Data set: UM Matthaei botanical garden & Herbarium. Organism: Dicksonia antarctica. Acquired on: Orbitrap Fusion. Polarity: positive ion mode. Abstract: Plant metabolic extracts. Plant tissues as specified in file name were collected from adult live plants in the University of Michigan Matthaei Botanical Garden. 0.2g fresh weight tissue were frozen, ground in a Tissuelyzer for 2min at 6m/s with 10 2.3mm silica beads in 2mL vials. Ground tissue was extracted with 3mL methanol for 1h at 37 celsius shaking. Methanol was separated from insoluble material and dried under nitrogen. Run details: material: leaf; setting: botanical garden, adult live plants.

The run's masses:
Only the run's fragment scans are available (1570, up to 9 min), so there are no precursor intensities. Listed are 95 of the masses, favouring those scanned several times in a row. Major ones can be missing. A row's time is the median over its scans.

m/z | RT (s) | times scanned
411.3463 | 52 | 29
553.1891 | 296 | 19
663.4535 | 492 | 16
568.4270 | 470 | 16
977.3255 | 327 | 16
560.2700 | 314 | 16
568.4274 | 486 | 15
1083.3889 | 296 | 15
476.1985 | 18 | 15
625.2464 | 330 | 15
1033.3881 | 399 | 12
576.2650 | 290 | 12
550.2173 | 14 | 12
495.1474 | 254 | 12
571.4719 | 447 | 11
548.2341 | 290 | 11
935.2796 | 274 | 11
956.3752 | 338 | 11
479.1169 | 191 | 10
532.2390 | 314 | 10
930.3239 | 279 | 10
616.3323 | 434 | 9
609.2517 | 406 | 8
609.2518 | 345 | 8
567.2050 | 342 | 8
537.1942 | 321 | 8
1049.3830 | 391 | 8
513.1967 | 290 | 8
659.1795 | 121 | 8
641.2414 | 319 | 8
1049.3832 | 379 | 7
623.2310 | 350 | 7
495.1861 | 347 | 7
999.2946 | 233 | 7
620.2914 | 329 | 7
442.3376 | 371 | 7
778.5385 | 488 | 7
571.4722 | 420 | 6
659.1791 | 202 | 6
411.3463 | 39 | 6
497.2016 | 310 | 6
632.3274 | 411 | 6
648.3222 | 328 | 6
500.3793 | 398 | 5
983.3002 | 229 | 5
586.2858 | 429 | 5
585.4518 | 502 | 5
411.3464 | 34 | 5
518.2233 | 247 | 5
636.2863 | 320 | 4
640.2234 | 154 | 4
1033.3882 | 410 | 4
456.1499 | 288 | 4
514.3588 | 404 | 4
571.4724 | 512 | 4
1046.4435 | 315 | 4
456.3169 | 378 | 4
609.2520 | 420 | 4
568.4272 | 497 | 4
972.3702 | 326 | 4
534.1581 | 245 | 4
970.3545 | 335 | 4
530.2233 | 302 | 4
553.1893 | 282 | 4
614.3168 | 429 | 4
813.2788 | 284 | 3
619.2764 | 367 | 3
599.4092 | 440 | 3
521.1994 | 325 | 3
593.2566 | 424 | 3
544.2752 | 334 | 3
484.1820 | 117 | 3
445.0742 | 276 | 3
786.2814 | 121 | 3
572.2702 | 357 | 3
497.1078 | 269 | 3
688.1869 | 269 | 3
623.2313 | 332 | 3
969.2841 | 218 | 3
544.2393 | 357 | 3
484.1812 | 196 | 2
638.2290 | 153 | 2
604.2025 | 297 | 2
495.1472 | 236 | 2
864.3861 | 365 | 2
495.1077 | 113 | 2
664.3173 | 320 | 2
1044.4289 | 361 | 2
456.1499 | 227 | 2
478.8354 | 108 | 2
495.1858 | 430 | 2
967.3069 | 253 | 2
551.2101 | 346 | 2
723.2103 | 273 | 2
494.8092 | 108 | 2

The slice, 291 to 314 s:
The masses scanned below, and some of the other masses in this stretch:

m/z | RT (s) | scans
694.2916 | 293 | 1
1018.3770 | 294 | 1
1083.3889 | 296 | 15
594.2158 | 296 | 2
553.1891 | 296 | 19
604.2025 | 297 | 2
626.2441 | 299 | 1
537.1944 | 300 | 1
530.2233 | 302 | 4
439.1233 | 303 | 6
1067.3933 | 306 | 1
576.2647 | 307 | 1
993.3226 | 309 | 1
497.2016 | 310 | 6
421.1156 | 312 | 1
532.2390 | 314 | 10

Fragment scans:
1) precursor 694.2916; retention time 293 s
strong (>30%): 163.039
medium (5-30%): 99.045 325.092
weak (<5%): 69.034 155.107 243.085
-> Tentative composition C30H48NO17+. (p = 0.68).
Fragment ions: 99.045: C5H7O2+ | 325.092: C15H17O8+

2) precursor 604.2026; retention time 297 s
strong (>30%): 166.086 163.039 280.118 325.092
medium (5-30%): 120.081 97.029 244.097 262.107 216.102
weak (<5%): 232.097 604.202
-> Tentative composition C29H34NO13+. (p = 0.71).
Fragment ions: 97.029: C5H5O2+ | 120.081: C8H10N+ | 166.086: C9H12NO2+ | 216.102: C13H14NO2+ | 244.097: C14H14NO3+ | 262.107: C14H16NO4+ | 280.118: C14H18NO5+ | 325.092: C15H17O8+ | 604.202: precursor

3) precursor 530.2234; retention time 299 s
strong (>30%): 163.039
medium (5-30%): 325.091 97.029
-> Ion C24H36NO12+, likely [M+NH4]+ of C24H32O12; structure open. (p = 0.98).
Fragment ions: 97.029: C5H5O2+ | 325.091: C15H17O8+

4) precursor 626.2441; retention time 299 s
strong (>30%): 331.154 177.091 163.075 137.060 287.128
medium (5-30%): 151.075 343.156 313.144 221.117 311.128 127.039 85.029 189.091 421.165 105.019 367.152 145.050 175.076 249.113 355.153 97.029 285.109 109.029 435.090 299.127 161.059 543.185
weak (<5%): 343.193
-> The ion is C29H40NO14+. (p = 0.94).
Fragment ions: 85.029: C4H5O2+ | 97.029: C5H5O2+ | 105.019: C3H5O4+ | 109.029: C6H5O2+ | 127.039: C6H7O3+ | 137.060: C8H9O2+ | 145.050: C6H9O4+ | 151.075: C9H11O2+ | 161.059: C10H9O2+ | 163.075: C10H11O2+ | 175.076: C11H11O2+ | 177.091: C11H13O2+ | 189.091: C12H13O2+ | 221.117: C13H17O3+ | 249.113: C14H17O4+ | 287.128: C17H19O4+ | 299.127: C18H19O4+ | 311.128: C19H19O4+ | 313.144: C19H21O4+ | 331.154: C19H23O5+ | 343.156: C23H21NO2+• | 355.153: C21H23O5+ | 367.152: C22H23O5+ | 543.185: C28H31O11+

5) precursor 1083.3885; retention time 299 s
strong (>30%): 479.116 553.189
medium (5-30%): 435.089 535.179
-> Ion C48H68NaO26+, likely [2M+Na]+ of C24H34O13; structure open. Another ion of the same compound would help confirm this. (p = 0.72).
Fragment ions: 435.089: C18H20NaO11+ | 479.116: C20H24NaO12+

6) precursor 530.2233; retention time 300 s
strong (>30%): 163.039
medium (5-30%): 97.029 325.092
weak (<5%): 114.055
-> Ion C24H36NO12+, likely [M+NH4]+ of C24H32O12; structure open. (p = 0.98).
Fragment ions: 97.029: C5H5O2+ | 325.092: C15H17O8+

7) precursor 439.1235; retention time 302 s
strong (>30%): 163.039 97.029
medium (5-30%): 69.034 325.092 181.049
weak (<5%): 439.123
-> Ion C20H23O11+, likely [M+H]+ of C20H22O11; structure open. (p = 0.82).
Chance of each structure for C20H22O11 [M+H]+: 0.14 O=C(C=Cc1ccc(O)c(O)c1)OCC1OC(OCC2=CCOC2=O)C(O)C(O)C1O (in silico) | 0.86 something else
Fragment ions: 69.034: C4H5O+ | 97.029: C5H5O2+ | 181.049: C9H9O4+ | 325.092: C15H17O8+ (loss of C5H6O3) | 439.123: precursor

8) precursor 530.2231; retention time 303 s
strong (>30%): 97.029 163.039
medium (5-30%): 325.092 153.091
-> Ion C24H36NO12+, likely [M+NH4]+ of C24H32O12; structure open. (p = 0.98).
Fragment ions: 97.029: C5H5O2+ | 153.091: C9H13O2+ | 325.092: C15H17O8+

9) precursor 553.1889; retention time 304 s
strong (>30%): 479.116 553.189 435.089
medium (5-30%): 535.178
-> Comes out with scan 5, and the two masses fit one molecule, C24H34O13, as [2M+Na]+ there and [M+Na]+ here. Without that clue: Mass differences fit H2O to 535.178. Candidate ion formulas, none certain: C24H34NaO13+, score 0.62; C30H33O8S+, score 0.14; C21H33N2O15+, score 0.14. Top candidate: [M+Na]+ of C24H34O13. Under C24H34NaO13+: fragment formulas: 535.178 C24H32NaO12+, 479.116 C20H24NaO12+, 435.089 C18H20NaO11+.

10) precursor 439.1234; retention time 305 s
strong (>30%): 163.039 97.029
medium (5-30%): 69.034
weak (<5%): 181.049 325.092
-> Ion C20H23O11+, likely [M+H]+ of C20H22O11; structure open. (p = 0.82).
Chance of each structure for C20H22O11 [M+H]+: 0.14 O=C(C=Cc1ccc(O)c(O)c1)OCC1OC(OCC2=CCOC2=O)C(O)C(O)C1O (in silico) | 0.86 something else
Fragment ions: 69.034: C4H5O+ | 97.029: C5H5O2+ | 181.049: C9H9O4+ | 325.092: C15H17O8+ (loss of C5H6O3)

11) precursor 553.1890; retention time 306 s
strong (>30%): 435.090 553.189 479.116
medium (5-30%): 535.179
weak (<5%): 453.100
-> Elutes with scan 5, and together they fit one molecule, C24H34O13, as [2M+Na]+ there and [M+Na]+ here. From this scan alone: Candidate ion formulas, none certain: C19H38O16P+, score 0.32; C24H34NaO13+, score 0.31; C21H33N2O15+, score 0.20.

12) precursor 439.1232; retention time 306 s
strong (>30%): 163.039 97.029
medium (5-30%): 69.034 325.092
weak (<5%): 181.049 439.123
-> Ion C20H23O11+, likely [M+H]+ of C20H22O11; structure open. (p = 0.82).
Chance of each structure for C20H22O11 [M+H]+: 0.14 O=C(C=Cc1ccc(O)c(O)c1)OCC1OC(OCC2=CCOC2=O)C(O)C(O)C1O (in silico) | 0.86 something else
Fragment ions: 69.034: C4H5O+ | 97.029: C5H5O2+ | 181.049: C9H9O4+ | 325.092: C15H17O8+ (loss of C5H6O3) | 439.123: precursor

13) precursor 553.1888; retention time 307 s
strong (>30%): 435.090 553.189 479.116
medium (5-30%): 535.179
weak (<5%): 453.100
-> Comes out with scan 5, and together they fit one molecule, C24H34O13, as [2M+Na]+ there and [M+Na]+ here. Going by this scan only: Mass differences fit H2O to 535.179. Candidate ion formulas, none certain: C30H33O8S+, score 0.45.

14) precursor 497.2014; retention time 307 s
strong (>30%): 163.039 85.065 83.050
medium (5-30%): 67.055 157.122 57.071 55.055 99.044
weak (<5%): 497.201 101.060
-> Tentative composition C24H33O11+. (p = 0.56).
Fragment ions: 55.055: C4H7+ | 57.071: C4H9+ | 67.055: C5H7+ | 83.050: C5H7O+ | 85.065: C5H9O+ | 99.044: C5H7O2+ | 157.122: C9H17O2+ | 497.201: precursor

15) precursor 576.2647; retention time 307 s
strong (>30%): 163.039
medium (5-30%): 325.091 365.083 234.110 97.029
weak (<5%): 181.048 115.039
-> Ion C26H42NO13+, likely [M+NH4]+ of C26H38O13; structure open. (p = 0.96).
Fragment ions: 97.029: C5H5O2+ | 325.091: C15H17O8+

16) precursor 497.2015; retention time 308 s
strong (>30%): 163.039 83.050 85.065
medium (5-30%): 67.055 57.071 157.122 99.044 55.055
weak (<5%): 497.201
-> Tentative composition C24H33O11+. (p = 0.56).
Fragment ions: 55.055: C4H7+ | 57.071: C4H9+ | 67.055: C5H7+ | 83.050: C5H7O+ | 85.065: C5H9O+ | 99.044: C5H7O2+ | 157.122: C9H17O2+ | 497.201: precursor

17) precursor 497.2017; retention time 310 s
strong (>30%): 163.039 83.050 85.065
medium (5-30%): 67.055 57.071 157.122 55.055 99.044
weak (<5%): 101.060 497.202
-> Tentative composition C24H33O11+. (p = 0.56).
Fragment ions: 55.055: C4H7+ | 57.071: C4H9+ | 67.055: C5H7+ | 83.050: C5H7O+ | 85.065: C5H9O+ | 99.044: C5H7O2+ | 157.122: C9H17O2+ | 497.202: precursor

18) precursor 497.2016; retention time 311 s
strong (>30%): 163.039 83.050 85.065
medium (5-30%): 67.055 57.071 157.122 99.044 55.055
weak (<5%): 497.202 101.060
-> Tentative composition C24H33O11+. (p = 0.56).
Fragment ions: 55.055: C4H7+ | 57.071: C4H9+ | 67.055: C5H7+ | 83.050: C5H7O+ | 85.065: C5H9O+ | 99.044: C5H7O2+ | 157.122: C9H17O2+ | 497.202: precursor

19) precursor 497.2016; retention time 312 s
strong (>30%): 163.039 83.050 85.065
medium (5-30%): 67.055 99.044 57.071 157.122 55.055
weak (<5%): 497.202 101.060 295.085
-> Tentative composition C24H33O11+. (p = 0.56).
Fragment ions: 55.055: C4H7+ | 57.071: C4H9+ | 67.055: C5H7+ | 83.050: C5H7O+ | 85.065: C5H9O+ | 99.044: C5H7O2+ | 157.122: C9H17O2+ | 497.202: precursor

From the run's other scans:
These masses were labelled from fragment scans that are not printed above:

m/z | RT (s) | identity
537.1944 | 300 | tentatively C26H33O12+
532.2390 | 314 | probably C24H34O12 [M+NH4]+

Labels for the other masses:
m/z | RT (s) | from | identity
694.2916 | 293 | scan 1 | tentatively C30H48NO17+
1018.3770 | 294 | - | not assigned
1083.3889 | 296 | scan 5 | probably C24H34O13 [2M+Na]+
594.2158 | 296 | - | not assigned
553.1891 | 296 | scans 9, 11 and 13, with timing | probably [M+Na]+ of the molecule that gives 1083.3889 (C24H34O13)
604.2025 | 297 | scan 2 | tentatively C29H34NO13+
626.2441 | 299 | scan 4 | C29H40NO14+
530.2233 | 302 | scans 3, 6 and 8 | probably C24H32O12 [M+NH4]+
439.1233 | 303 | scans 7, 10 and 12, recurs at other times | probably C20H22O11 [M+H]+ (perhaps background, or a peak's tail)
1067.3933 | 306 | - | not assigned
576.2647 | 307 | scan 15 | probably C26H38O13 [M+NH4]+
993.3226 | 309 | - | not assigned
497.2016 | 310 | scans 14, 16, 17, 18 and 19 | tentatively C24H33O11+
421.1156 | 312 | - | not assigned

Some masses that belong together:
- At 296 s, 2 masses probably come from one molecule, C24H34O13: 1083.3889 [2M+Na]+ and 553.1891 [M+Na]+.